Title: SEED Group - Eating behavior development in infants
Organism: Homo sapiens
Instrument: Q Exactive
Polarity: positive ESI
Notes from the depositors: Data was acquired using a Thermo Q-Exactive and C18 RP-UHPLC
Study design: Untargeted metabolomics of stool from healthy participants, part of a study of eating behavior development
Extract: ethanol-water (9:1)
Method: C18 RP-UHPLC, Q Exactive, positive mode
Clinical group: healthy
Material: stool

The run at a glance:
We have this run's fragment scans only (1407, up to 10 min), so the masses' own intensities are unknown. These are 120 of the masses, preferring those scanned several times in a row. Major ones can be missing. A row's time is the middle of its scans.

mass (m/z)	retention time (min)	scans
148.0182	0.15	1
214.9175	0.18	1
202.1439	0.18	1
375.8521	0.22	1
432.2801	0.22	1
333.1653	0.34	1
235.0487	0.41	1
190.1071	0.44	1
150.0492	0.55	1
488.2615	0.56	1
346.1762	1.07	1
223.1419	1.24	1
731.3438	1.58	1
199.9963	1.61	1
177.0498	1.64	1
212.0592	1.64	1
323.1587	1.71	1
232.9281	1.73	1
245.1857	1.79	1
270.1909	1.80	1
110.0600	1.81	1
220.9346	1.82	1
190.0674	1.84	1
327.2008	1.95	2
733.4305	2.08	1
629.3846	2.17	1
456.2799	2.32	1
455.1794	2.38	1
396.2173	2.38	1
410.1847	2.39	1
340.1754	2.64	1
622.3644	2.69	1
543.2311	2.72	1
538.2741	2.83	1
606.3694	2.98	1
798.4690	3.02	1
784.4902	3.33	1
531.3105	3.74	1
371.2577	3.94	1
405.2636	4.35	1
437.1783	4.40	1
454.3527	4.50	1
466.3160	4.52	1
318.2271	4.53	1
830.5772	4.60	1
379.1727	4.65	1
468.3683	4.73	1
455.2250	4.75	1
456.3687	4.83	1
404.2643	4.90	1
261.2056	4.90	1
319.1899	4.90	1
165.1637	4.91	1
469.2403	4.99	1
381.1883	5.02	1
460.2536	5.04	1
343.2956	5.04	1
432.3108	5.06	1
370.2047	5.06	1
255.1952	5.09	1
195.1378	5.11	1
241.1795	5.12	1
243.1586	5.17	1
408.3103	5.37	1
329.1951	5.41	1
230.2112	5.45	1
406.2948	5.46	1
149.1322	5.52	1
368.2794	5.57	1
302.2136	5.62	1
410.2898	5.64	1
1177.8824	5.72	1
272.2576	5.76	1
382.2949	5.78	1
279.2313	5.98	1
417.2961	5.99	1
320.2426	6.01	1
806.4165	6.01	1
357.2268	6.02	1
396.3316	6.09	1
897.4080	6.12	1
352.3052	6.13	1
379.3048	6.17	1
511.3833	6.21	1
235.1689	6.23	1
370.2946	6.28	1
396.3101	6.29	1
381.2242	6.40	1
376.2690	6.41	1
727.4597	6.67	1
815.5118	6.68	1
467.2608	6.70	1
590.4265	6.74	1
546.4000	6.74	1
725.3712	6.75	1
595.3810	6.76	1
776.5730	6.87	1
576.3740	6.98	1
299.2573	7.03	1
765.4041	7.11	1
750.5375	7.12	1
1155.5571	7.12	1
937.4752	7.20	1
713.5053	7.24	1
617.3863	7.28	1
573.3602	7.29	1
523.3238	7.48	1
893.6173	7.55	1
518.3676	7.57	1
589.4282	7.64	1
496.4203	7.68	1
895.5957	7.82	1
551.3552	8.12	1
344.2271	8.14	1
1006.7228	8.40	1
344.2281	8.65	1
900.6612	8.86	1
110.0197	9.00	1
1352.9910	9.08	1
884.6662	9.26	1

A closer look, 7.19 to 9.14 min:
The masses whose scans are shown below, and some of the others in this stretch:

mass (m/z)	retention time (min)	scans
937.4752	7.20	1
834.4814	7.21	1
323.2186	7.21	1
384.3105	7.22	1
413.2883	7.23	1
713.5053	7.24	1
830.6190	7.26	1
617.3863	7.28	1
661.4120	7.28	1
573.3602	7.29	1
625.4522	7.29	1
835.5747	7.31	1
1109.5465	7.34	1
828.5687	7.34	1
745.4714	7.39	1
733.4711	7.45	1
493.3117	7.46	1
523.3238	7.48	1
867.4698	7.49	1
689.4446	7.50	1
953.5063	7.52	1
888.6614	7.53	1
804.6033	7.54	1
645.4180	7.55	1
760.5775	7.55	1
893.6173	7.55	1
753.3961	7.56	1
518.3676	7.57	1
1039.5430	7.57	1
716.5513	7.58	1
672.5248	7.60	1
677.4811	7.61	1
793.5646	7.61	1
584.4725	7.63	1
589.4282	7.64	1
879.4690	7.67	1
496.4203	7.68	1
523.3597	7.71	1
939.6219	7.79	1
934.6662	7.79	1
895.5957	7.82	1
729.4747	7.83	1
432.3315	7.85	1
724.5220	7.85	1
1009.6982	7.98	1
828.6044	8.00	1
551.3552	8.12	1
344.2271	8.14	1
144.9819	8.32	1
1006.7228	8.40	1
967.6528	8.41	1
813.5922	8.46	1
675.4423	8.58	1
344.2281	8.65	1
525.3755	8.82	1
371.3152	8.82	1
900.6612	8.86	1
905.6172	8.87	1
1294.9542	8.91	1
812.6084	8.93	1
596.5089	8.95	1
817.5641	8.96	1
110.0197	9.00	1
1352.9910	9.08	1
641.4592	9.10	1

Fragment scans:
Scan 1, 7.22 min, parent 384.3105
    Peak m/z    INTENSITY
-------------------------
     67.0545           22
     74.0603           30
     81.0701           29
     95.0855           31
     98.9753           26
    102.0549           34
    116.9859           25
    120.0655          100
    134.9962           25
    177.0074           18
Composition C22H42NO4+; not identified further. (p = 1.00). Class: Carboxylic acids and derivatives.
Annotated peaks: 120.0655 C4H10NO3+; 102.0549 C4H8NO2+; 95.0855 C7H11+; 81.0701 C6H9+; 74.0603 C3H8NO+; 67.0545 C5H7+

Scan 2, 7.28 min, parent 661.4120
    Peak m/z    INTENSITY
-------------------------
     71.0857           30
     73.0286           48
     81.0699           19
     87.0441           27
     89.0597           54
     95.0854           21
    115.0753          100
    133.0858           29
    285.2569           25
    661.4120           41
Likely formula C32H62O12 ([M+Na]+, ion C32H62NaO12+). Another ion of the same compound would help confirm this. (p = 0.92).
Annotated peaks: 661.4120 C32H62NaO12+ (precursor); 285.2569 C21H33+; 115.0753 C6H11O2+; 95.0854 C7H11+; 89.0597 C4H9O2+; 87.0441 C4H7O2+; 81.0699 C6H9+; 73.0286 C3H5O2+; 71.0857 C5H11+

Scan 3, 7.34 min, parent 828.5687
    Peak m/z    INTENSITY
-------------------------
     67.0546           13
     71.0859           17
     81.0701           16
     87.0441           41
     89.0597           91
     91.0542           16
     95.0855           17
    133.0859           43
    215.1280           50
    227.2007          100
Likely formula C41H78O15 ([M+NH4]+, ion C41H82NO15+). (p = 0.89).
Annotated peaks: 227.2007 C14H27O2+; 215.1280 C11H19O4+; 95.0855 C7H11+; 91.0542 C7H7+; 89.0597 C4H9O2+; 87.0441 C4H7O2+; 81.0701 C6H9+; 71.0859 C5H11+; 67.0546 C5H7+
Chance of each structure for C41H78O15 [M+NH4]+: CCCCCCCCCCCC(=O)OCCOCCOCCOCCOCCOCCOCCOCCOCCOCCOC(=O)CCCCCCCC(=O)O (in silico) (15%); other (85%)

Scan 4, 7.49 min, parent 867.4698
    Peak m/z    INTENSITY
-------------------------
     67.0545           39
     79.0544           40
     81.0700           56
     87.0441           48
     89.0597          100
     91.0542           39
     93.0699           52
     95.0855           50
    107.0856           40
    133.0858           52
Ion formula probably C43H72NaO16+. Another ion of the same compound would help confirm this. (p = 0.72).
Annotated peaks: 107.0856 C8H11+; 95.0855 C7H11+; 93.0699 C7H9+; 91.0542 C7H7+; 89.0597 C4H9O2+; 87.0441 C4H7O2+; 81.0700 C6H9+; 79.0544 C6H7+; 67.0545 C5H7+

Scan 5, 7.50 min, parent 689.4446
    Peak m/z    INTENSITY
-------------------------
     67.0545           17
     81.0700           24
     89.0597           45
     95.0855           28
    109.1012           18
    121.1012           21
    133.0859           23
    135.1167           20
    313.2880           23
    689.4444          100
Ion formula probably C34H66NaO12+. (p = 0.80).
Annotated peaks: 689.4444 C34H66NaO12+ (precursor); 135.1167 C10H15+; 121.1012 C9H13+; 109.1012 C8H13+; 95.0855 C7H11+; 89.0597 C4H9O2+; 81.0700 C6H9+; 67.0545 C5H7+

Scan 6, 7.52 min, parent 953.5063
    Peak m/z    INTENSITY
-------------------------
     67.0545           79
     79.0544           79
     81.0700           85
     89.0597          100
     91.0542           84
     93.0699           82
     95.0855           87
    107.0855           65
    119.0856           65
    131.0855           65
Likely formula C47H78O18 ([M+Na]+, ion C47H78NaO18+). Another ion of the same compound would help confirm this. (p = 0.74).
Annotated peaks: 131.0855 C10H11+; 119.0856 C9H11+; 107.0855 C8H11+; 95.0855 C7H11+; 93.0699 C7H9+; 91.0542 C7H7+; 89.0597 C4H9O2+; 81.0700 C6H9+; 79.0544 C6H7+; 67.0545 C5H7+

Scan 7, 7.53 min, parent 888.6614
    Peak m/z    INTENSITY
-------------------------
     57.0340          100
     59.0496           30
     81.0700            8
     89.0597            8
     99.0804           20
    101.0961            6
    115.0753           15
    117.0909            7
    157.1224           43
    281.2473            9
Ion formula probably C45H94NO15+. (p = 0.55).
Annotated peaks: 281.2473 C18H33O2+; 157.1224 C9H17O2+; 117.0909 C6H13O2+; 115.0753 C6H11O2+; 101.0961 C6H13O+; 99.0804 C6H11O+; 89.0597 C4H9O2+; 81.0700 C6H9+; 59.0496 C3H7O+; 57.0340 C3H5O+
Chance of each structure for C45H90O15 [M+NH4]+: C=CCOC(C)COC(C)COC(C)COC(C)COC(C)COC(C)COC(C)COC(C)COC(C)COC(C)COC(C)COC(C)COC(C)COC(C)CO (in silico) (10%); other (90%)

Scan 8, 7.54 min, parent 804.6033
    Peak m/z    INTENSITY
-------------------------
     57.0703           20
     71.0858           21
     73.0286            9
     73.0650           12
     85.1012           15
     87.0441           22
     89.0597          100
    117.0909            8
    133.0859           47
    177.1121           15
Tentatively CCCCCCCCCCCCCCOCCOCCOCCOCCOCCOCCOCCOCCOCCOCCOCCOCCOCCO or a related isomer (C40H82O14, [M+NH4]+). (p = 0.50). Class: Organooxygen compounds.
Annotated peaks: 177.1121 C8H17O4+; 117.0909 C6H13O2+; 89.0597 C4H9O2+; 87.0441 C4H7O2+; 85.1012 C6H13+; 73.0650 C4H9O+; 73.0286 C3H5O2+; 71.0858 C5H11+; 57.0703 C4H9+

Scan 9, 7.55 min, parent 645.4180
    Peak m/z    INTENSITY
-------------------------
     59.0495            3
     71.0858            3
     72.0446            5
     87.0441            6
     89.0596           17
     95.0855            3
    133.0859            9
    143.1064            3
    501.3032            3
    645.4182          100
Likely formula C32H62O11 ([M+Na]+, ion C32H62NaO11+). Another ion of the same compound would help confirm this. (p = 0.85).
Annotated peaks: 645.4182 C32H62NaO11+ (precursor); 501.3032 C24H46NaO9+ (loss of C8H16O2); 143.1064 C8H15O2+; 95.0855 C7H11+; 89.0596 C4H9O2+; 87.0441 C4H7O2+; 71.0858 C5H11+; 59.0495 C3H7O+

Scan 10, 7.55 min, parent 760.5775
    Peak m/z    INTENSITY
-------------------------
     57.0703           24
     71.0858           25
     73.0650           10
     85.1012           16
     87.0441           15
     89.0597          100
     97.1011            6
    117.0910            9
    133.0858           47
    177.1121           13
Tentatively CCCCCCCCCCCCCCOCCOCCOCCOCCOCCOCCOCCOCCOCCOCCOCCOCCO or a related isomer (C38H78O13, [M+NH4]+). (p = 0.52). Class: Organooxygen compounds.
Annotated peaks: 177.1121 C8H17O4+; 117.0910 C6H13O2+; 97.1011 C7H13+; 89.0597 C4H9O2+; 87.0441 C4H7O2+; 85.1012 C6H13+; 73.0650 C4H9O+; 71.0858 C5H11+; 57.0703 C4H9+

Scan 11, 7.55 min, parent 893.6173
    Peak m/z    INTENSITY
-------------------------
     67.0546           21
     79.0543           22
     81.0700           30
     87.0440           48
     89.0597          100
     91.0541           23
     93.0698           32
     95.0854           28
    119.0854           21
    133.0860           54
Low-mass fragments fit 119.0854 C9H11+, 95.0854 C7H11+, 93.0698 C7H9+, 91.0541 C7H7+, 89.0597 C4H9O2+, 87.0440 C4H7O2+, 81.0700 C6H9+, 79.0543 C6H7+, 67.0546 C5H7+.

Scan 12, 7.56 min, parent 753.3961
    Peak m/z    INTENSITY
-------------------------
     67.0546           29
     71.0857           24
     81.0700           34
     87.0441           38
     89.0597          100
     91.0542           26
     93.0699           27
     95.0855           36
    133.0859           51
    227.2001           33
Low-mass fragments fit 95.0855 C7H11+, 93.0699 C7H9+, 91.0542 C7H7+, 89.0597 C4H9O2+, 87.0441 C4H7O2+, 81.0700 C6H9+, 71.0857 C5H11+, 67.0546 C5H7+.

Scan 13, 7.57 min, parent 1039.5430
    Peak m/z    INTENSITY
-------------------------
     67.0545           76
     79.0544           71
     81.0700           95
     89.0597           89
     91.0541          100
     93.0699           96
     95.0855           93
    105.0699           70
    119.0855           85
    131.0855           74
Low-mass fragments fit 131.0855 C10H11+, 119.0855 C9H11+, 105.0699 C8H9+, 95.0855 C7H11+, 93.0699 C7H9+, 91.0541 C7H7+, 89.0597 C4H9O2+, 81.0700 C6H9+, 79.0544 C6H7+, 67.0545 C5H7+.

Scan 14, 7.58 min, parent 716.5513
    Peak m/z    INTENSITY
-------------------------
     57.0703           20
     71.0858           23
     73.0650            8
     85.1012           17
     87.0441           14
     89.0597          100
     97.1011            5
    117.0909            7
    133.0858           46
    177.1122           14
Tentatively CCCCCCCCCCCCCCOCCOCCOCCOCCOCCOCCOCCOCCOCCOCCOCCO or a related isomer (C36H74O12, [M+NH4]+). (p = 0.56). Class: Organooxygen compounds.
Annotated peaks: 177.1122 C8H17O4+; 117.0909 C6H13O2+; 97.1011 C7H13+; 89.0597 C4H9O2+; 87.0441 C4H7O2+; 85.1012 C6H13+; 73.0650 C4H9O+; 71.0858 C5H11+; 57.0703 C4H9+

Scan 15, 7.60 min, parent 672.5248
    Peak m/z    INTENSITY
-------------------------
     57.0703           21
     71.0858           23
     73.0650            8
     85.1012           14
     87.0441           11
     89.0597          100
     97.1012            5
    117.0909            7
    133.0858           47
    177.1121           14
Tentatively CCCCCCCCCCCCCCOCCOCCOCCOCCOCCOCCOCCOCCOCCOCCO or a related isomer (C34H70O11, [M+NH4]+). (p = 0.59). Class: Organooxygen compounds.
Annotated peaks: 177.1121 C8H17O4+; 117.0909 C6H13O2+; 97.1012 C7H13+; 89.0597 C4H9O2+; 87.0441 C4H7O2+; 85.1012 C6H13+; 73.0650 C4H9O+; 71.0858 C5H11+; 57.0703 C4H9+

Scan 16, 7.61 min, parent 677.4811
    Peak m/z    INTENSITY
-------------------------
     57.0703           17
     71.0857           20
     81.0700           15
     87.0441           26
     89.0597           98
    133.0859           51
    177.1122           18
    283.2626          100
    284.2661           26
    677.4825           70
Elutes with scan 15, and the two masses fit one molecule, C34H70O11, as [M+NH4]+ there and [M+Na]+ here. That would make the ion C34H70NaO11+.
Annotated peaks: 677.4825 C34H70NaO11+ (precursor); 283.2626 C18H35O2+; 177.1122 C8H17O4+; 89.0597 C4H9O2+; 87.0441 C4H7O2+; 81.0700 C6H9+; 71.0857 C5H11+; 57.0703 C4H9+

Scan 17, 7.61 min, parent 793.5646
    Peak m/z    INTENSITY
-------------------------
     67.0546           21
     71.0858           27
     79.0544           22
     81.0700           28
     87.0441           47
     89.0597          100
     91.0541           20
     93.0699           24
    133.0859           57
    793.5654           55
Likely formula C40H82O13 ([M+Na]+, ion C40H82NaO13+). (p = 0.74). Class: Organooxygen compounds. Another ion of the same compound would help confirm this.
Annotated peaks: 793.5654 C40H82NaO13+ (precursor); 93.0699 C7H9+; 91.0541 C7H7+; 89.0597 C4H9O2+; 87.0441 C4H7O2+; 81.0700 C6H9+; 79.0544 C6H7+; 71.0858 C5H11+; 67.0546 C5H7+

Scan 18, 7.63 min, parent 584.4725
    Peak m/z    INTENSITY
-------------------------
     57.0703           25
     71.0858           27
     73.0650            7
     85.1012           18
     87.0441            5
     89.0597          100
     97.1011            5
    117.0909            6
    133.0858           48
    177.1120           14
Tentatively CCCCCCCCCCCCCCOCCOCCOCCOCCOCCOCCOCCOCCO or a related isomer (C30H62O9, [M+NH4]+). (p = 0.50). Class: Organooxygen compounds.
Annotated peaks: 177.1120 C8H17O4+; 117.0909 C6H13O2+; 97.1011 C7H13+; 89.0597 C4H9O2+; 87.0441 C4H7O2+; 85.1012 C6H13+; 73.0650 C4H9O+; 71.0858 C5H11+; 57.0703 C4H9+

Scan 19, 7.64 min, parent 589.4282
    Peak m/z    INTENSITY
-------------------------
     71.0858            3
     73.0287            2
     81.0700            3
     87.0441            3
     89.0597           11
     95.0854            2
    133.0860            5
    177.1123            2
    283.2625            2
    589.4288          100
Elutes with scan 18, and the two masses fit one molecule, C30H62O9, as [M+NH4]+ there and [M+Na]+ here. So this ion is probably C30H62NaO9+.
Annotated peaks: 589.4288 C30H62NaO9+ (precursor); 283.2625 C18H35O2+; 177.1123 C8H17O4+; 95.0854 C7H11+; 89.0597 C4H9O2+; 87.0441 C4H7O2+; 81.0700 C6H9+; 73.0287 C3H5O2+; 71.0858 C5H11+

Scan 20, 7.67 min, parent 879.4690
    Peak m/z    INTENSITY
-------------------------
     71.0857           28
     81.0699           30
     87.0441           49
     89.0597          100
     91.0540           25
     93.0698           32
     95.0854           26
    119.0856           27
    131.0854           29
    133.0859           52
Ion formula probably C44H72NaO16+. Another ion of the same compound would help confirm this. (p = 0.76).
Annotated peaks: 131.0854 C10H11+; 119.0856 C9H11+; 95.0854 C7H11+; 93.0698 C7H9+; 91.0540 C7H7+; 89.0597 C4H9O2+; 87.0441 C4H7O2+; 81.0699 C6H9+; 71.0857 C5H11+

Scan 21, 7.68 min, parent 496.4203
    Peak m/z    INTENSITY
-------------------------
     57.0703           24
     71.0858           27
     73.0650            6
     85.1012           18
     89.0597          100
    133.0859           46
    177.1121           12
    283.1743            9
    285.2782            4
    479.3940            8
Tentatively 3,6,9,12,15,18-Hexaoxadotriacontan-1-ol, CCCCCCCCCCCCCCOCCOCCOCCOCCOCCOCCO or a related isomer (C26H54O7, [M+NH4]+). (p = 0.58). Class: Organooxygen compounds.
Annotated peaks: 479.3940 C26H55O7+ (loss of NH3); 283.1743 C12H27O7+; 85.1012 C6H13+; 73.0650 C4H9O+; 71.0858 C5H11+; 57.0703 C4H9+

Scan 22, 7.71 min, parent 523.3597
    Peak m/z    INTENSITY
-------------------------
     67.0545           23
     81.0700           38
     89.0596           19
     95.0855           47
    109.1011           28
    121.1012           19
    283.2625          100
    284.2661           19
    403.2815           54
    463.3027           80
Likely formula C28H52O7 ([M+Na]+, ion C28H52NaO7+). Another ion of the same compound would help confirm this. (p = 0.76).
Annotated peaks: 463.3027 C25H44NaO6+ (loss of C3H8O); 403.2815 C23H40NaO4+ (loss of C5H12O3); 283.2625 C18H35O2+; 121.1012 C9H13+; 109.1011 C8H13+; 95.0855 C7H11+; 81.0700 C6H9+; 67.0545 C5H7+

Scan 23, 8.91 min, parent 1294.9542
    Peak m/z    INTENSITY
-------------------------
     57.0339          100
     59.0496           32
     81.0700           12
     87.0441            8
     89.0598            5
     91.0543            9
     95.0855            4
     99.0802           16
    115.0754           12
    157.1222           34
Low-mass fragments fit 157.1222 C9H17O2+, 115.0754 C6H11O2+, 91.0543 C7H7+, 87.0441 C4H7O2+, 81.0700 C6H9+, 59.0496 C3H7O+, 57.0339 C3H5O+.

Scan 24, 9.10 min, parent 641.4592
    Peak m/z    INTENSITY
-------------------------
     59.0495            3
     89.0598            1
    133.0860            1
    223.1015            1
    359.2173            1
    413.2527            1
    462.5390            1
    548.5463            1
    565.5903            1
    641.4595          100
Likely formula C34H66O9 ([M+Na]+, ion C34H66NaO9+). Another ion of the same compound would help confirm this. (p = 0.91).
Annotated peaks: 641.4595 C34H66NaO9+ (precursor); 413.2527 C20H38NaO7+; 59.0495 C3H7O+

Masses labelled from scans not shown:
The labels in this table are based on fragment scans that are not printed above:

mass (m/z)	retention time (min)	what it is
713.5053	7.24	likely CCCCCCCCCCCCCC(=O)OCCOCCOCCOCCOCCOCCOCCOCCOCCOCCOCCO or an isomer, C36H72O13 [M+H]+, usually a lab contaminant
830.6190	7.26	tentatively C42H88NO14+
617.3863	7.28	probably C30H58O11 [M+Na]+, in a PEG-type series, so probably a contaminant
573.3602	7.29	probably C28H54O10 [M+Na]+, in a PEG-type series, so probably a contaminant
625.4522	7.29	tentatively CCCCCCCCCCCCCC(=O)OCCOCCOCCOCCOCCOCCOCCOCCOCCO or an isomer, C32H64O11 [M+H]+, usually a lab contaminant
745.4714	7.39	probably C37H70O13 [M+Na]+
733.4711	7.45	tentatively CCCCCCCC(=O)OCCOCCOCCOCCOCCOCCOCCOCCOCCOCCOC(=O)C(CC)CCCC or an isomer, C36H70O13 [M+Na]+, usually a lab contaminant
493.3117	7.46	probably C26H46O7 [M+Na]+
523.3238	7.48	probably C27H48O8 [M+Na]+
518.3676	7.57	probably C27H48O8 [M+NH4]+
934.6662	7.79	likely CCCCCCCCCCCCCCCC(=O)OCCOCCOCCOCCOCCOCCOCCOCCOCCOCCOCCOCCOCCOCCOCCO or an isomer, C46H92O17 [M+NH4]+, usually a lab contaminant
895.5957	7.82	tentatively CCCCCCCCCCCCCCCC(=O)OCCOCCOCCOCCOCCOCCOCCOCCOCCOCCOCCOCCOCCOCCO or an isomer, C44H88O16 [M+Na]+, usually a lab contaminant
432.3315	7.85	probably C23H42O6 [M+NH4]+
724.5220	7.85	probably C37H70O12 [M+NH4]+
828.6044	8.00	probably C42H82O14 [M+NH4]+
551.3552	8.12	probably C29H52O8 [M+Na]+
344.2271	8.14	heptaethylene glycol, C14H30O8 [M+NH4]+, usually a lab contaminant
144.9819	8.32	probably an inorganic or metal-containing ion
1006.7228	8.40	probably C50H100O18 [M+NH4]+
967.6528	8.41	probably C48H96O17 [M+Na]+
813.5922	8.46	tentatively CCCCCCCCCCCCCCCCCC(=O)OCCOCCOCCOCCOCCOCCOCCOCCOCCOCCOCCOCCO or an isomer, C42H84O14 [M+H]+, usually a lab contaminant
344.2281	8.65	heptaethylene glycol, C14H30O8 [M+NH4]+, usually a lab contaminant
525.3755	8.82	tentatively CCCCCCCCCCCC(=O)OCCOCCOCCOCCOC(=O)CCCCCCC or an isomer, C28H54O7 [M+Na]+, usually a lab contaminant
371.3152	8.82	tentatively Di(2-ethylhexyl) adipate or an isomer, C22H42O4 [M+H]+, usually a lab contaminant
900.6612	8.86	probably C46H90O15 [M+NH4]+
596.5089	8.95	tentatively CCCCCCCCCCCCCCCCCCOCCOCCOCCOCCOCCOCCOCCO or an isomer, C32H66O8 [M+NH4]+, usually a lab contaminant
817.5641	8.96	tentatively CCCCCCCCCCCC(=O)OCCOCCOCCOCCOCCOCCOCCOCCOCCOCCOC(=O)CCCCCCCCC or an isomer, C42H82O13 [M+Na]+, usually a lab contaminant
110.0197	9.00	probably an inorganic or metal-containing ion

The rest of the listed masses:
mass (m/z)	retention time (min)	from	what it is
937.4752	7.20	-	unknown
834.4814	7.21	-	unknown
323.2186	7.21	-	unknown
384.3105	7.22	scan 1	C22H42NO4+
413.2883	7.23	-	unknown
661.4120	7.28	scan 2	probably C32H62O12 [M+Na]+, in a PEG-type series, so probably a contaminant
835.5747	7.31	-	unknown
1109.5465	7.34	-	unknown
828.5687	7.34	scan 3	probably C41H78O15 [M+NH4]+
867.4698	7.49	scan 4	tentatively C43H72NaO16+
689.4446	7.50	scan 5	tentatively C34H66NaO12+
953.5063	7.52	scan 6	probably C47H78O18 [M+Na]+
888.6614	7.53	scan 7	tentatively C45H94NO15+
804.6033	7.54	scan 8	tentatively CCCCCCCCCCCCCCOCCOCCOCCOCCOCCOCCOCCOCCOCCOCCOCCOCCOCCO or an isomer, C40H82O14 [M+NH4]+, usually a lab contaminant
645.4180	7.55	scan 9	probably C32H62O11 [M+Na]+
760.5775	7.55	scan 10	tentatively CCCCCCCCCCCCCCOCCOCCOCCOCCOCCOCCOCCOCCOCCOCCOCCOCCO or an isomer, C38H78O13 [M+NH4]+, usually a lab contaminant
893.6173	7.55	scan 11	unknown
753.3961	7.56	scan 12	unknown
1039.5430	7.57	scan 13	unknown
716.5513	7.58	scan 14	tentatively CCCCCCCCCCCCCCOCCOCCOCCOCCOCCOCCOCCOCCOCCOCCOCCO or an isomer, C36H74O12 [M+NH4]+, usually a lab contaminant
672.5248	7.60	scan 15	tentatively CCCCCCCCCCCCCCOCCOCCOCCOCCOCCOCCOCCOCCOCCOCCO or an isomer, C34H70O11 [M+NH4]+, usually a lab contaminant
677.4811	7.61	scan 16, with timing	probably [M+Na]+ of the molecule that gives 672.5248 (C34H70O11), usually a lab contaminant
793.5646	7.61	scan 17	probably C40H82O13 [M+Na]+
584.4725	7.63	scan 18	tentatively CCCCCCCCCCCCCCOCCOCCOCCOCCOCCOCCOCCOCCO or an isomer, C30H62O9 [M+NH4]+, usually a lab contaminant
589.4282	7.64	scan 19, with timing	probably [M+Na]+ of the molecule that gives 584.4725 (tentatively CCCCCCCCCCCCCCOCCOCCOCCOCCOCCOCCOCCOCCO or an isomer), usually a lab contaminant
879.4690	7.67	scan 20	tentatively C44H72NaO16+
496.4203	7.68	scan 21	tentatively 3,6,9,12,15,18-Hexaoxadotriacontan-1-ol or an isomer, C26H54O7 [M+NH4]+, usually a lab contaminant
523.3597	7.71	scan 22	probably C28H52O7 [M+Na]+
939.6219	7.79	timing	probably [M+Na]+ of the molecule that gives 934.6662 (C46H92O17), usually a lab contaminant
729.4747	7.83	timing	probably [M+Na]+ of the molecule that gives 724.5220 (C37H70O12)
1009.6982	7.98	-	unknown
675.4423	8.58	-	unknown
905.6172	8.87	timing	probably [M+Na]+ of the molecule that gives 900.6612 (C46H90O15)
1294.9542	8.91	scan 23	unknown
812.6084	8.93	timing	probably [M+NH4]+ of the molecule that gives 817.5641 (C42H82O13), usually a lab contaminant
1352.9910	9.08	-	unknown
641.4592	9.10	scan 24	probably C34H66O9 [M+Na]+

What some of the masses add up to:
- At 7.60 min, 2 masses probably come from one molecule, tentatively CCCCCCCCCCCCCCOCCOCCOCCOCCOCCOCCOCCOCCOCCOCCO or an isomer (C34H70O11), usually a lab contaminant: 672.5248 [M+NH4]+ and 677.4811 [M+Na]+.
- At 7.63 min, 2 masses probably come from one molecule, tentatively CCCCCCCCCCCCCCOCCOCCOCCOCCOCCOCCOCCOCCO or an isomer (C30H62O9), usually a lab contaminant: 584.4725 [M+NH4]+ and 589.4282 [M+Na]+.
- At 7.79 min, 2 masses probably come from one molecule, likely CCCCCCCCCCCCCCCC(=O)OCCOCCOCCOCCOCCOCCOCCOCCOCCOCCOCCOCCOCCOCCOCCO or an isomer (C46H92O17), usually a lab contaminant: 934.6662 [M+NH4]+ and 939.6219 [M+Na]+.
- At 7.85 min, 2 masses probably come from one molecule, C37H70O12: 724.5220 [M+NH4]+ and 729.4747 [M+Na]+.
- At 8.86 min, 2 masses probably come from one molecule, C46H90O15: 900.6612 [M+NH4]+ and 905.6172 [M+Na]+.
- At 8.96 min, 2 masses probably come from one molecule, tentatively CCCCCCCCCCCC(=O)OCCOCCOCCOCCOCCOCCOCCOCCOCCOCCOC(=O)CCCCCCCCC or an isomer (C42H82O13), usually a lab contaminant: 817.5641 [M+Na]+ and 812.6084 [M+NH4]+.